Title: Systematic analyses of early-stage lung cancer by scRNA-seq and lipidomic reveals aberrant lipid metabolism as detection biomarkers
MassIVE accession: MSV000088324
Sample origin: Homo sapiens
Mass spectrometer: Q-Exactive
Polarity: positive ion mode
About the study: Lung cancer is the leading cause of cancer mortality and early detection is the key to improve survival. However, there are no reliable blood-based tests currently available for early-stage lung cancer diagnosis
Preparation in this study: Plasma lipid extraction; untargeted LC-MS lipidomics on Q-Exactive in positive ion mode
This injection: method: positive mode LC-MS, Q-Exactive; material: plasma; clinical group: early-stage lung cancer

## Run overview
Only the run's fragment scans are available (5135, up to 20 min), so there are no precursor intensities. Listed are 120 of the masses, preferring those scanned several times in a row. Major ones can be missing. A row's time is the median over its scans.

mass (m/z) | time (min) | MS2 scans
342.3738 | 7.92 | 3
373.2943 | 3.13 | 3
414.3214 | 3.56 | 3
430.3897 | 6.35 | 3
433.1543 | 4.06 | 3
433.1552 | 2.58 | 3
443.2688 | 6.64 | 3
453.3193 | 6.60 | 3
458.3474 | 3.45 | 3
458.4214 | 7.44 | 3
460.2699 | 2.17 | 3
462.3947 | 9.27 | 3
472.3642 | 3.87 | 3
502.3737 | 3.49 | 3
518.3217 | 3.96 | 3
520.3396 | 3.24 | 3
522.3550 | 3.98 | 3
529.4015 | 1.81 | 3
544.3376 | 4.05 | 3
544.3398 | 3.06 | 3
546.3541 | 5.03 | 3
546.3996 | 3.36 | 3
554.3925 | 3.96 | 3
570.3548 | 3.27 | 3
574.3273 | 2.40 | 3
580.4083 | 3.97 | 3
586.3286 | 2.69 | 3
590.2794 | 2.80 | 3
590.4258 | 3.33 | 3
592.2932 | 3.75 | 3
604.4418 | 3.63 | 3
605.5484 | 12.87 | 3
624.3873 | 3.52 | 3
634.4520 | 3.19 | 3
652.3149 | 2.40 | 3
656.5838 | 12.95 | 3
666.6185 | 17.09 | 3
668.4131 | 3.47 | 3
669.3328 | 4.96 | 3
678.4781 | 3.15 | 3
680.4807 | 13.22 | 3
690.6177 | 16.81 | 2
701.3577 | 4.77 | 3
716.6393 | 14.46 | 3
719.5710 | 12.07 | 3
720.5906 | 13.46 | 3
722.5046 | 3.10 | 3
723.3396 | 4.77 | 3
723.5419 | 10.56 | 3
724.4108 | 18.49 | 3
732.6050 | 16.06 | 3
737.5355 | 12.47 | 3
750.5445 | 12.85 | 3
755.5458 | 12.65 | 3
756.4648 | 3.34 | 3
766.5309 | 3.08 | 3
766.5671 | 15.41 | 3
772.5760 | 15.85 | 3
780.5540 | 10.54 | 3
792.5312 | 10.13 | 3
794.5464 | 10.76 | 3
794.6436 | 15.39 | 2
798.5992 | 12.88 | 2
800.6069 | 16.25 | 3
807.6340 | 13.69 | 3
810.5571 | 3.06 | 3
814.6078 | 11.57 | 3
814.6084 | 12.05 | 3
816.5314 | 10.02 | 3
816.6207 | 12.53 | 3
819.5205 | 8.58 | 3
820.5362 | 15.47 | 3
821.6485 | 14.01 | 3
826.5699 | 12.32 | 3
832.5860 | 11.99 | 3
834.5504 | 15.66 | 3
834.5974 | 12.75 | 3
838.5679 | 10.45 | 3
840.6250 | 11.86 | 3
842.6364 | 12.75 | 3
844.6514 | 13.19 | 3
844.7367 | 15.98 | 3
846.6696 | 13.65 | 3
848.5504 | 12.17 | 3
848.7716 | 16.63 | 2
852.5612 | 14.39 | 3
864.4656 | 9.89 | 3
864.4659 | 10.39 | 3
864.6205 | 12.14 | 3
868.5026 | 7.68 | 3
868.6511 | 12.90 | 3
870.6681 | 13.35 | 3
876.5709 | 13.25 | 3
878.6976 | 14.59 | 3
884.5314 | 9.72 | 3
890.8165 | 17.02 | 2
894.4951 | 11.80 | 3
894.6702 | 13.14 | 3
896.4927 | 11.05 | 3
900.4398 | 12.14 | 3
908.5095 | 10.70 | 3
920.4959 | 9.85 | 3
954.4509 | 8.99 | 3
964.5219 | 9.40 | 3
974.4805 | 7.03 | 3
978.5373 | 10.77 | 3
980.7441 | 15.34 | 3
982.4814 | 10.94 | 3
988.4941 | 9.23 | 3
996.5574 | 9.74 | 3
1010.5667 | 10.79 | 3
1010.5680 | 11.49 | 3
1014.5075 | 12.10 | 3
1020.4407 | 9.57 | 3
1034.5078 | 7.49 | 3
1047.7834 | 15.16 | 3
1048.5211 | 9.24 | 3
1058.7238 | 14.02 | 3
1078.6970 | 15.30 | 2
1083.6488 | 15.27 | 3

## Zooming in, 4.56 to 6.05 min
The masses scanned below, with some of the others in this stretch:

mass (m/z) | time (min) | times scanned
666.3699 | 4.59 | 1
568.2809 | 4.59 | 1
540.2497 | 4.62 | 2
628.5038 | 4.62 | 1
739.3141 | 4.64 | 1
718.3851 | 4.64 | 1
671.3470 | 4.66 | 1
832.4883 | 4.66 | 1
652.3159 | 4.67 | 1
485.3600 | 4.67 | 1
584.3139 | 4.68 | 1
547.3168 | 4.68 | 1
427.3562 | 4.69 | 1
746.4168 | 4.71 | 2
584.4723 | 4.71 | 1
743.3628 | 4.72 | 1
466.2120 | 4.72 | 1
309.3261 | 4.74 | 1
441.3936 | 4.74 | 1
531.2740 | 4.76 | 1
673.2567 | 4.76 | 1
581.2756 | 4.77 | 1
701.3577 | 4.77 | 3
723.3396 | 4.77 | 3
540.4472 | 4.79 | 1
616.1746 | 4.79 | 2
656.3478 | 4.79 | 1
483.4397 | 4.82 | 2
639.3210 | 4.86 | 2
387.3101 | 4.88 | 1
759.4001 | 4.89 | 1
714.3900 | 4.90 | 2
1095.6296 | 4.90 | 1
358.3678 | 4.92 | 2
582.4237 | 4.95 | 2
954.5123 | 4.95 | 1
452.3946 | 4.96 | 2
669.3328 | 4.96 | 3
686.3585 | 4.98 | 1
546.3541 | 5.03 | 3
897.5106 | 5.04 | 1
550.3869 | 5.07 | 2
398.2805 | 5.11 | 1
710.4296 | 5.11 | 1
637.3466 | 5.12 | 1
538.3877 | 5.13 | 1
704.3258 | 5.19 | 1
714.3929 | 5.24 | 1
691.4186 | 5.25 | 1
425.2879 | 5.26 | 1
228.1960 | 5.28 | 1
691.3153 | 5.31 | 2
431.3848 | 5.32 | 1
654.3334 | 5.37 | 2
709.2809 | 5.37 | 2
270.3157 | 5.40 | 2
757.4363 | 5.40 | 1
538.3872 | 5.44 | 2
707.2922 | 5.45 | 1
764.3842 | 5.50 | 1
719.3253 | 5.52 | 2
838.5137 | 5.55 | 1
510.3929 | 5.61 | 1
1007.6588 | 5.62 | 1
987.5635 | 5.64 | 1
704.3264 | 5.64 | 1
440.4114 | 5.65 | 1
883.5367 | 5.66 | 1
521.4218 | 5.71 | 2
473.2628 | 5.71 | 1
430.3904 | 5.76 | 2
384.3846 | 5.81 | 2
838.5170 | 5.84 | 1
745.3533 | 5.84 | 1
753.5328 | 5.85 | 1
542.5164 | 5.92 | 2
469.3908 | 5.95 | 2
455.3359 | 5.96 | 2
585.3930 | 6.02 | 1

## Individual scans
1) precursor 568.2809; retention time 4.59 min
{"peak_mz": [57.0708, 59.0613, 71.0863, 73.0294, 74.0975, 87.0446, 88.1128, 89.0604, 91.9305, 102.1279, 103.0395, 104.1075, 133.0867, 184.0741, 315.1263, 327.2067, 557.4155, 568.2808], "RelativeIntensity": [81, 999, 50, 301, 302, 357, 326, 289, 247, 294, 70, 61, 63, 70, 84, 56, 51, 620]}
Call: Small ions: 104.1075 C5H14NO+, 103.0395 C4H7O3+, 102.1279 C6H16N+, 89.0604 C4H9O2+, 88.1128 C5H14N+, 87.0446 C4H7O2+, 74.0975 C4H12N+, 73.0294 C3H5O2+, 59.0613 C2H7N2+, 57.0708 C4H9+. Often a marker: 89.0604 (polyethylene glycol unit); isomers are possible. Formula: undetermined. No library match.

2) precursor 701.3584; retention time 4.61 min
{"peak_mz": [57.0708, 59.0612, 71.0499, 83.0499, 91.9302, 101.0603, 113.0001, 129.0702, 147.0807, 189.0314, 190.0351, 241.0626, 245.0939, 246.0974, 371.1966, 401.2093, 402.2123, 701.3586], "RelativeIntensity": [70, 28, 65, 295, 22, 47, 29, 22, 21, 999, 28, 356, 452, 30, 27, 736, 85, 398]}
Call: Ion formula probably C35H59O10P2+.
Ranked candidates for C35H58O10P2 [M+H]+:
  COP(=O)(OCC(CO)(CO)COP(=O)(OC)Oc1ccc(C(C)(C)C)cc1C(C)(C)C)Oc1ccc(C(C)(C)C)cc1C(C)(C)C (in silico): 14%
  not listed: 86%
Assigned peaks:
  m/z 701.3586 C35H59O10P2+ precursor
  m/z 401.2093 C20H34O6P+
  m/z 245.0939 C11H18O4P+
  m/z 241.0626 C11H14O4P+
  m/z 189.0314 C7H10O4P+
  m/z 101.0603 C5H9O2+
  m/z 83.0499 C5H7O+
  m/z 71.0499 C4H7O+
  m/z 57.0708 C4H9+

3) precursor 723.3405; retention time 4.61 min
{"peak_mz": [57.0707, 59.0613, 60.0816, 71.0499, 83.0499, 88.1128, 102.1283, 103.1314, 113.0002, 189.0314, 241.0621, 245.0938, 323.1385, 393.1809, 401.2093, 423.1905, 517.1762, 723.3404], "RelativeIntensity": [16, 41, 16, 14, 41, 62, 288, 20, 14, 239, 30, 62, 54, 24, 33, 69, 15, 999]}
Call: Likely formula C35H58O10P2 ([M+Na]+, ion C35H58NaO10P2+). This ion alone may not settle the call.
Assigned peaks:
  m/z 723.3404 C35H58NaO10P2+ precursor
  m/z 83.0499 C5H7O+
  m/z 71.0499 C4H7O+
  m/z 57.0707 C4H9+

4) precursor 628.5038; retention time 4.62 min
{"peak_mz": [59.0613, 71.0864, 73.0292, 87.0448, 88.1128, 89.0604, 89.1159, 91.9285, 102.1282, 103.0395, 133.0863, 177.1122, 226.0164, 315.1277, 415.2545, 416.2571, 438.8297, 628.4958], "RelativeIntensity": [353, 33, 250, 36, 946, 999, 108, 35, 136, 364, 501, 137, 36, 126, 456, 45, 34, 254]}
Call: Small ions: 103.0395 C4H7O3+, 102.1282 C6H16N+, 89.0604 C4H9O2+, 88.1128 C5H14N+, 73.0292 C3H5O2+, 59.0613 C2H7N2+. Often a marker: 89.0604 (polyethylene glycol unit); isomers are possible. Formula: undetermined. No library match.

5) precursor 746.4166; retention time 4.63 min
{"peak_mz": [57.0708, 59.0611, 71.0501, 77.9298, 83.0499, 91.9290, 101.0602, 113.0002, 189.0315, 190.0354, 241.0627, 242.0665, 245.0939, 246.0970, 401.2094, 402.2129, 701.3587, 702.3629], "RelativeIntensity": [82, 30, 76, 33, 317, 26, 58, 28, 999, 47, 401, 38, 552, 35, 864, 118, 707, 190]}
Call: Mass differences fit C2H7N to 701.3587. Small ions: 71.0501 C4H7O+, 57.0708 C4H9+. Formula: undetermined. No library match.

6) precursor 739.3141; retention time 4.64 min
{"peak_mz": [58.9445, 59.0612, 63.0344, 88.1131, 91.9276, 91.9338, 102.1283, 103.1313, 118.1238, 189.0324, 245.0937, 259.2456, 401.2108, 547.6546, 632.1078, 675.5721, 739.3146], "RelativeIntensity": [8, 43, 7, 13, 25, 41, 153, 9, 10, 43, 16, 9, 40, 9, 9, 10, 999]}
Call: Ion formula probably C35H58KO10P2+. This ion alone may not settle the call.

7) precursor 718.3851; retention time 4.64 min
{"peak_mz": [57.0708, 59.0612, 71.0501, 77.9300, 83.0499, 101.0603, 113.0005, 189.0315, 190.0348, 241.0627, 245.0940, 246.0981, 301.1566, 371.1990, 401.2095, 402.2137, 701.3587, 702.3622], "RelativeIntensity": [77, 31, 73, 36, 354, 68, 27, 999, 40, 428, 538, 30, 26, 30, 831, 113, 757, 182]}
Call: Likely formula C35H58O10P2 ([M+NH4]+, ion C35H62NO10P2+).
Ranked candidates for C35H58O10P2 [M+NH4]+:
  COP(=O)(OCC(CO)(CO)COP(=O)(OC)Oc1ccc(C(C)(C)C)cc1C(C)(C)C)Oc1ccc(C(C)(C)C)cc1C(C)(C)C (in silico): 13%
  not listed: 87%
Assigned peaks:
  m/z 701.3587 C35H59O10P2+ loss of NH3
  m/z 401.2095 C20H34O6P+
  m/z 245.0940 C11H18O4P+
  m/z 241.0627 C11H14O4P+
  m/z 189.0315 C7H10O4P+
  m/z 101.0603 C5H9O2+
  m/z 83.0499 C5H7O+
  m/z 71.0501 C4H7O+
  m/z 57.0708 C4H9+

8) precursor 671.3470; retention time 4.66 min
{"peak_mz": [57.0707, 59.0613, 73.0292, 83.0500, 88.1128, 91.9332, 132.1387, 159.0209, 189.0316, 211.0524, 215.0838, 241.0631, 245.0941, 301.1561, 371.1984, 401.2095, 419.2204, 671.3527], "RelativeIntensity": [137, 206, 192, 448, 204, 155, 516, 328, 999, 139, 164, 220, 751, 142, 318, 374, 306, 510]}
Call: Small ions: 132.1387 C7H18NO+, 88.1128 C5H14N+, 73.0292 C3H5O2+, 59.0613 C2H7N2+, 57.0707 C4H9+. Formula candidates: C41H48N2NaO5+ 0.14. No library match.

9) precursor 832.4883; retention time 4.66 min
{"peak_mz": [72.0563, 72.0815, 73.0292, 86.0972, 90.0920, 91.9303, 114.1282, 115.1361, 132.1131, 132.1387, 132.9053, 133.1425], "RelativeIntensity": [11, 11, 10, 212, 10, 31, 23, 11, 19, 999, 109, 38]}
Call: Small ions: 132.1387 C7H18NO+, 86.0972 C5H12N+. Often a marker: 86.0972 (leucine or isoleucine immonium); isomers are possible. Formula: undetermined. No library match.

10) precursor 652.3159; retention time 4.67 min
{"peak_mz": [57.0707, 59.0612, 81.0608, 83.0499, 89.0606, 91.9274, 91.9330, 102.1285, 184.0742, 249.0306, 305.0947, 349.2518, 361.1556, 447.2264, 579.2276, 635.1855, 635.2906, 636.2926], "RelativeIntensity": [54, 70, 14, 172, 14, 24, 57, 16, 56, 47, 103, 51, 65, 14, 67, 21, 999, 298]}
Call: Mass differences fit NH3 to 635.2906. Small ions: 59.0612 C2H7N2+, 57.0707 C4H9+. Formula candidates: C42H42N3O4+ 0.17; C34H46N5O6S+ 0.09. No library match.

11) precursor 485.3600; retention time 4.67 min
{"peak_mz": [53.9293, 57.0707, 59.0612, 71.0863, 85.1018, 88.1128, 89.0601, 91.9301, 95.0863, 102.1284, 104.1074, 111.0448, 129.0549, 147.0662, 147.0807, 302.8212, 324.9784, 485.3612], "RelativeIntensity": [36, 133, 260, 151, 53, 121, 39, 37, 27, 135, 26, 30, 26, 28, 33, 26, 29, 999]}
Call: Small ions: 104.1074 C5H14NO+, 102.1284 C6H16N+, 95.0863 C7H11+, 89.0601 C4H9O2+, 88.1128 C5H14N+, 85.1018 C6H13+, 71.0863 C5H11+, 59.0612 C2H7N2+, 57.0707 C4H9+. Formula candidates: C26H49N2O6+ 0.09. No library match.

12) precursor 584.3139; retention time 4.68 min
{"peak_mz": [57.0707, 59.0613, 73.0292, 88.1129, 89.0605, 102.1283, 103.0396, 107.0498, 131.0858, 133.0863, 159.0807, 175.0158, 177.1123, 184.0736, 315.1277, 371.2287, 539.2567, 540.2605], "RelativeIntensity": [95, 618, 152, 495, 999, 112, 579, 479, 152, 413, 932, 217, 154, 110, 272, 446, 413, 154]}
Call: Mass differences fit C2H7N to 539.2567. Small ions: 131.0858 C10H11+, 103.0396 C4H7O3+, 102.1283 C6H16N+, 89.0605 C4H9O2+, 88.1129 C5H14N+, 73.0292 C3H5O2+, 59.0613 C2H7N2+, 57.0707 C4H9+. Often a marker: 89.0605 (polyethylene glycol unit); isomers are possible. Formula: undetermined. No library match.

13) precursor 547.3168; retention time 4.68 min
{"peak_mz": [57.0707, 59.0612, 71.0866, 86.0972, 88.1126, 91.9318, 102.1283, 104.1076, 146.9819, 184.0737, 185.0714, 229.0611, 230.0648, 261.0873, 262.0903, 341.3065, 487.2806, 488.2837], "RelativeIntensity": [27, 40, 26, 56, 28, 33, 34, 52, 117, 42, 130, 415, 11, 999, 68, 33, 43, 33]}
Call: Small ions: 104.1076 C5H14NO+, 86.0972 C5H12N+. Formula: undetermined. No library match.

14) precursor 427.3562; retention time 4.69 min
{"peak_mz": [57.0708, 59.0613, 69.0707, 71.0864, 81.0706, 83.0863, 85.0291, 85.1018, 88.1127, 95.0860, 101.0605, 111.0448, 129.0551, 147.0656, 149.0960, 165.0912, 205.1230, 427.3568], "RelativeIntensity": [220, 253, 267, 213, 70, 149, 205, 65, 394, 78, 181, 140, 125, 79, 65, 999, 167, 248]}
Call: Likely formula C29H46O2 ([M+H]+, ion C29H47O2+). Likely class: Prenol lipids. A better scan would help confirm this.
Ranked candidates for C29H46O2 [M+H]+:
  CC(C)=CCCC(C)=CCCC(C)CCCC1(C)CCc2c(C)c(O)c(C)c(C)c2O1: 44%
  not listed: 56%
Assigned peaks:
  m/z 427.3568 C29H47O2+ precursor
  m/z 205.1230 C13H17O2+
  m/z 165.0912 C10H13O2+
  m/z 149.0960 C10H13O+
  m/z 111.0448 C6H7O2+
  m/z 101.0605 C5H9O2+
  m/z 95.0860 C7H11+
  m/z 85.1018 C6H13+
  m/z 85.0291 C4H5O2+
  m/z 83.0863 C6H11+
  m/z 81.0706 C6H9+
  m/z 71.0864 C5H11+
  m/z 69.0707 C5H9+
  m/z 57.0708 C4H9+

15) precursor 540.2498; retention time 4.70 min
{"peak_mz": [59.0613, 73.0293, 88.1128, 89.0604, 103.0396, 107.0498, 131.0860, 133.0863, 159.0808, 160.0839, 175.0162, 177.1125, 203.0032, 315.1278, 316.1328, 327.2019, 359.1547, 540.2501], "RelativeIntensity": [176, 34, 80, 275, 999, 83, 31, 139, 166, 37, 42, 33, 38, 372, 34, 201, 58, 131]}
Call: Ion formula probably C25H44Cl2NO7+.
Ranked candidates for C25H40Cl2O7 [M+NH4]+:
  CCCCCCCCCc1cc(Cl)c(OCCOCCOCCOCCOCC(=O)O)c(Cl)c1 (in silico): 6%
  CCCCCCCCCc1ccc(OCCOCCOCCOCCOCC(=O)O)c(Cl)c1Cl (in silico): 5%
  not listed: 89%
Assigned peaks:
  m/z 540.2501 C25H44Cl2NO7+ precursor
  m/z 359.1547 C19H29Cl2O2+ loss of C6H15NO5
  m/z 315.1278 C17H25Cl2O+
  m/z 175.0162 C7H8ClO3+
  m/z 159.0808 C11H11O+
  m/z 107.0498 C7H7O+
  m/z 103.0396 C4H7O3+

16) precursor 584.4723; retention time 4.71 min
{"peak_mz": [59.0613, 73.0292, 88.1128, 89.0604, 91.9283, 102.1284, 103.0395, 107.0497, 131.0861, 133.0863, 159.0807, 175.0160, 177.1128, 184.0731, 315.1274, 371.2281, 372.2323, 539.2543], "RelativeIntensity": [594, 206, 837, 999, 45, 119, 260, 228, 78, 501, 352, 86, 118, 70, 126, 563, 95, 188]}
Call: The ion is C30H66NO9+. A better scan would help confirm this.
Assigned peaks:
  m/z 371.2281 C16H35O9+
  m/z 177.1128 C8H17O4+
  m/z 159.0807 C11H11O+
  m/z 133.0863 C6H13O3+
  m/z 131.0861 C10H11+
  m/z 107.0497 C7H7O+
  m/z 103.0395 C4H7O3+
  m/z 89.0604 C4H9O2+
  m/z 73.0292 C3H5O2+

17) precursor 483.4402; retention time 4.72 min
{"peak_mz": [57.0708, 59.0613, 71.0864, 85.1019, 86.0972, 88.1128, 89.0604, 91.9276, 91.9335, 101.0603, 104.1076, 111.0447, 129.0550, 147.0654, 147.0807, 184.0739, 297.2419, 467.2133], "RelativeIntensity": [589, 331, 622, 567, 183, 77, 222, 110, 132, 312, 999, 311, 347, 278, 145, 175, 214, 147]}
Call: Small ions: 104.1076 C5H14NO+, 89.0604 C4H9O2+, 88.1128 C5H14N+, 86.0972 C5H12N+, 85.1019 C6H13+, 71.0864 C5H11+, 59.0613 C2H7N2+, 57.0708 C4H9+. Often a marker: 104.1076 (choline), 89.0604 (polyethylene glycol unit); isomers are possible. Formula: undetermined. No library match.

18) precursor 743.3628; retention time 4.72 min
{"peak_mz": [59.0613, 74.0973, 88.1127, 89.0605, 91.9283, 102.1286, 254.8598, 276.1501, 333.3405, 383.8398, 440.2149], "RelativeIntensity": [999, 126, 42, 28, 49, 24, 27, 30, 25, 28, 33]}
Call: Small ions: 74.0973 C4H12N+, 59.0613 C2H7N2+. Formula: undetermined. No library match.

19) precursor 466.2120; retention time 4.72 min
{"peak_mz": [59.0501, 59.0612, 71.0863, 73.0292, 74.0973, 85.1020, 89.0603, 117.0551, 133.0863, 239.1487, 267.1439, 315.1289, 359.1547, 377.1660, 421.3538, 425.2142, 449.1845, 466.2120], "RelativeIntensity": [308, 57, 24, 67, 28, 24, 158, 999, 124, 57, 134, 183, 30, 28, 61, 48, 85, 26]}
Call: Small ions: 117.0551 C5H9O3+, 89.0603 C4H9O2+, 73.0292 C3H5O2+, 59.0612 C2H7N2+, 59.0501 C3H7O+. Often a marker: 89.0603 (polyethylene glycol unit); isomers are possible. Formula candidates: C21H32N5O5S+ 0.20; C22H33N3O6P+ 0.10. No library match.

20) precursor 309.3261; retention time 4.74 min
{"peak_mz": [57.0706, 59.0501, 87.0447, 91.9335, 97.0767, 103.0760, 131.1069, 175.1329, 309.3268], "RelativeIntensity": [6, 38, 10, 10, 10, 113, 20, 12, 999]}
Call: Small ions: 97.0767 C5H9N2+, 87.0447 C4H7O2+, 59.0501 C3H7O+. Formula: undetermined. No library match.

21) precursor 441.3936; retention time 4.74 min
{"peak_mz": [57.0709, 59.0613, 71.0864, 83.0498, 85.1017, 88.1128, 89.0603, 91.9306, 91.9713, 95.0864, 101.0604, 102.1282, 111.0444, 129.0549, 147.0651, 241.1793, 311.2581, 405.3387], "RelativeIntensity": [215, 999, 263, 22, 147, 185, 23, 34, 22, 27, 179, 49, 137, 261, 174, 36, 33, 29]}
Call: Likely formula C27H52O4 ([M+H]+, ion C27H53O4+).
Ranked candidates for C27H52O4 [M+H]+:
  CCCCCCCCCCCCCOC(=O)CCCCC(=O)OCCCCCCCC (in silico): 14%
  not listed: 86%
Assigned peaks:
  m/z 147.0651 C6H11O4+
  m/z 129.0549 C6H9O3+
  m/z 111.0444 C6H7O2+
  m/z 101.0604 C5H9O2+
  m/z 85.1017 C6H13+
  m/z 71.0864 C5H11+
  m/z 57.0709 C4H9+

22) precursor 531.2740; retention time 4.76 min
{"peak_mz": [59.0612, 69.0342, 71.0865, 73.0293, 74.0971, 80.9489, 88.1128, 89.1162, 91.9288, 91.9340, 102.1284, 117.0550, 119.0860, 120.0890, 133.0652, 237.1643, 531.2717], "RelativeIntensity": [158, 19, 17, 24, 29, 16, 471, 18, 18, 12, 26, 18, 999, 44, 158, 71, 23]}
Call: Small ions: 119.0860 C9H11+, 88.1128 C5H14N+, 59.0612 C2H7N2+. Formula: undetermined. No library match.

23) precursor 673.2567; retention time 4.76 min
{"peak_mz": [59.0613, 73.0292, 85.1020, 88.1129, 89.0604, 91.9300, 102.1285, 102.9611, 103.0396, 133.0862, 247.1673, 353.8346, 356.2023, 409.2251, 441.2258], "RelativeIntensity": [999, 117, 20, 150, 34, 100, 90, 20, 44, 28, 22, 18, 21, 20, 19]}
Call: Small ions: 102.1285 C6H16N+, 88.1129 C5H14N+, 73.0292 C3H5O2+, 59.0613 C2H7N2+. Formula: undetermined. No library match.

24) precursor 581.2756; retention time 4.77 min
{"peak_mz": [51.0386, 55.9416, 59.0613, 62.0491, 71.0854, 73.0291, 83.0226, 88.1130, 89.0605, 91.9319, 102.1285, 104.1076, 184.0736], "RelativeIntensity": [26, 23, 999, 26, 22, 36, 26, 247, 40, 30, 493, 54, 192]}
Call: Small ions: 104.1076 C5H14NO+, 102.1285 C6H16N+, 88.1130 C5H14N+, 59.0613 C2H7N2+. Formula: undetermined. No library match.

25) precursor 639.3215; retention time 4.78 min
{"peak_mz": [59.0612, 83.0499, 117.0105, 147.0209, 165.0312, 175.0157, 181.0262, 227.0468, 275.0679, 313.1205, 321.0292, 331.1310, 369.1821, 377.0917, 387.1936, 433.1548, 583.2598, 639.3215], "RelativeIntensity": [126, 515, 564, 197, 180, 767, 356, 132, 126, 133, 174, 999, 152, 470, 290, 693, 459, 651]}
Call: Mass differences fit C4H8 to 583.2598. Small ions: 59.0612 C2H7N2+. Formula: undetermined. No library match.

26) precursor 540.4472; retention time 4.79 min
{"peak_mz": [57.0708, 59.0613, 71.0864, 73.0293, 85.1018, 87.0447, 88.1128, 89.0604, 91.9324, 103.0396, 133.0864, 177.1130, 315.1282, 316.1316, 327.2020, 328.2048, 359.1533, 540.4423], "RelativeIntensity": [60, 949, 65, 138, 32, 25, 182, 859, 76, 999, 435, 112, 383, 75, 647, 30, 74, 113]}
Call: Likely formula C28H58O8 ([M+NH4]+, ion C28H62NO8+).
Ranked candidates for C28H58O8 [M+NH4]+:
  CCCCCCCCCCCCCCOCCOCCOCCOCCOCCOCCOCCO: 38%
  CCCCCCCCCCCCC(C)OCCOCCOCCOCCOCCOCCOCCO (in silico): 3%
  not listed: 59%
Assigned peaks:
  m/z 327.2020 C14H31O8+
  m/z 103.0396 C4H7O3+
  m/z 73.0293 C3H5O2+
  m/z 71.0864 C5H11+
  m/z 57.0708 C4H9+

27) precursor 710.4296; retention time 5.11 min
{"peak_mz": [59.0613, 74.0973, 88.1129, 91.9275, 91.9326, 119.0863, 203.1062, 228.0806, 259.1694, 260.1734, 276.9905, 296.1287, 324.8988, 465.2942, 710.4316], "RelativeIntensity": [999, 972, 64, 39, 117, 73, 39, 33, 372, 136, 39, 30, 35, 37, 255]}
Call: Small ions: 119.0863 C9H11+, 88.1129 C5H14N+, 74.0973 C4H12N+, 59.0613 C2H7N2+. Formula: undetermined. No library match.

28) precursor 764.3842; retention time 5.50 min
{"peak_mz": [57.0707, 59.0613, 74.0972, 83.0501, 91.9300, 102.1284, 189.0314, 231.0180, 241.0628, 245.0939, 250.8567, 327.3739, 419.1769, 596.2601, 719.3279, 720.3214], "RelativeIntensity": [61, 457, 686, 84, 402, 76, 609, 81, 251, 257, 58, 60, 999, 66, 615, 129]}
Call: Mass differences fit C2H7N to 719.3279. Small ions: 102.1284 C6H16N+, 83.0501 C5H7O+, 74.0972 C4H12N+, 59.0613 C2H7N2+, 57.0707 C4H9+. Formula: undetermined. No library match.

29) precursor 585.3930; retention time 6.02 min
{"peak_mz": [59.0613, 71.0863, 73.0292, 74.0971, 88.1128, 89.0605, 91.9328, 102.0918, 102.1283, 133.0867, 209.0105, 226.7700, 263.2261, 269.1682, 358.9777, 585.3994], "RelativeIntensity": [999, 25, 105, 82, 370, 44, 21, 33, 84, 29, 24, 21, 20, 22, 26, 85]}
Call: Small ions: 102.1283 C6H16N+, 88.1128 C5H14N+, 74.0971 C4H12N+, 73.0292 C3H5O2+, 59.0613 C2H7N2+. Formula: undetermined. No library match.

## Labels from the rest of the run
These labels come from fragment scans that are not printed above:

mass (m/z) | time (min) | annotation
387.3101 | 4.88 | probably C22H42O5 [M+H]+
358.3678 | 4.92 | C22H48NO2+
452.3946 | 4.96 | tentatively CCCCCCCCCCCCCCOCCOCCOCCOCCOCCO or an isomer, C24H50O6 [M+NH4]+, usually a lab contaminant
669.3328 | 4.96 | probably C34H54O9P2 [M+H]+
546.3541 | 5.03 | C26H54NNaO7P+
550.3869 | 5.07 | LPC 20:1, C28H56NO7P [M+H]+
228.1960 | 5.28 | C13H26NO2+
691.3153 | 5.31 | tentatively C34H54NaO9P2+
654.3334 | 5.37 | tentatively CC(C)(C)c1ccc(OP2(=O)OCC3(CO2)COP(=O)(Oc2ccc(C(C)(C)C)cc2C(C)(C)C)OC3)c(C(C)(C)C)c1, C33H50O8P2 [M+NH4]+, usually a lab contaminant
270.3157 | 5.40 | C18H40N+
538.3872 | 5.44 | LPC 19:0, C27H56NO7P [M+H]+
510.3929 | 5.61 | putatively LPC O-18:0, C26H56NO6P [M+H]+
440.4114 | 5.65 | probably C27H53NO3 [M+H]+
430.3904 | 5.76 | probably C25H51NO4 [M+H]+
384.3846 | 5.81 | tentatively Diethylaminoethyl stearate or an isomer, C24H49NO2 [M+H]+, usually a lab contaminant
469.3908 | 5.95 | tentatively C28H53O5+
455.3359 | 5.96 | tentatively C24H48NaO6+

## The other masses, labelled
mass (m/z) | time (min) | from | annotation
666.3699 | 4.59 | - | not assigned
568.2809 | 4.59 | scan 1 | not assigned
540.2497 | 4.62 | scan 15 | tentatively C25H44Cl2NO7+, in a PEG-type series, so probably a contaminant
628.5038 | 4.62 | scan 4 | not assigned
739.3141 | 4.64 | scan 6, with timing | probably [M+K]+ of the molecule that gives 718.3851 (C35H58O10P2)
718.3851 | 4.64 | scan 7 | probably C35H58O10P2 [M+NH4]+
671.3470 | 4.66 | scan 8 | not assigned
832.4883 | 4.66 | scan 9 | not assigned
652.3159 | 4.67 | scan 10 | not assigned
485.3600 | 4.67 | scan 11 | not assigned
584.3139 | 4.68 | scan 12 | not assigned
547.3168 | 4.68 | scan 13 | not assigned
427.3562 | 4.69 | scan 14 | probably C29H46O2 [M+H]+
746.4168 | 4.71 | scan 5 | not assigned
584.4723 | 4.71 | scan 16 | probably C30H66NO9+
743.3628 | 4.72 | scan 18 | not assigned
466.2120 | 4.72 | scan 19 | not assigned
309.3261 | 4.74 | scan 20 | not assigned
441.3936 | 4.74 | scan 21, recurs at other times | probably C27H52O4 [M+H]+ (perhaps background, or a peak's tail)
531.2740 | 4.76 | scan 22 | not assigned
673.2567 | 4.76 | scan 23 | not assigned
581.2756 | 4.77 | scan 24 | not assigned
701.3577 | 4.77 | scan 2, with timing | probably [M+H]+ of the molecule that gives 723.3396 (C35H58O10P2)
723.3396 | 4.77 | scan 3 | probably C35H58O10P2 [M+Na]+
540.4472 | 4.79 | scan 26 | probably C28H58O8 [M+NH4]+
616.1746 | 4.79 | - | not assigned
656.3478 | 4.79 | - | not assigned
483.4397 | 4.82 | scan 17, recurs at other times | not assigned (perhaps background, or a peak's tail)
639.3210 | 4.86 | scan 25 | not assigned
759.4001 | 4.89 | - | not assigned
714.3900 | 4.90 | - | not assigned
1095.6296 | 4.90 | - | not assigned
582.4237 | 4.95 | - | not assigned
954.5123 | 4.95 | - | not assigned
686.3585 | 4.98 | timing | probably [M+NH4]+ of the molecule that gives 669.3328 (C34H54O9P2)
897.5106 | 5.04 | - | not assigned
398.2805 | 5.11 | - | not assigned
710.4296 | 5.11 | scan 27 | not assigned
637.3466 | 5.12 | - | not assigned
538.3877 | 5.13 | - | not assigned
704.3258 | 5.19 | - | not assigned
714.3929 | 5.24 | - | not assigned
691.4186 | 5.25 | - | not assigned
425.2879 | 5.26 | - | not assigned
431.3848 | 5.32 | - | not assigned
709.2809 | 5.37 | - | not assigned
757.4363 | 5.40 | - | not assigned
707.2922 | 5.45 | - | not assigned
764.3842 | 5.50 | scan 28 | not assigned
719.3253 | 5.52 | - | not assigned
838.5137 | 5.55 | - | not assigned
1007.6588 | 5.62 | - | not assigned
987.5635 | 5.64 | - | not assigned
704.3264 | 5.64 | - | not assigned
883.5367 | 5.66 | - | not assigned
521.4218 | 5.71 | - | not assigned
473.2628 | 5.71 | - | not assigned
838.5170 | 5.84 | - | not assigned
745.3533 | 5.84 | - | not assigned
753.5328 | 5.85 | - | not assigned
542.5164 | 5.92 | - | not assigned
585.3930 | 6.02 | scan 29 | not assigned

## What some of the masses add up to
- At 4.64 min, 2 masses probably come from one molecule, C35H58O10P2: 718.3851 [M+NH4]+ and 739.3141 [M+K]+.
- At 4.77 min, 2 masses probably come from one molecule, C35H58O10P2: 723.3396 [M+Na]+ and 701.3577 [M+H]+.
- At 4.96 min, 2 masses probably come from one molecule, C34H54O9P2: 669.3328 [M+H]+ and 686.3585 [M+NH4]+.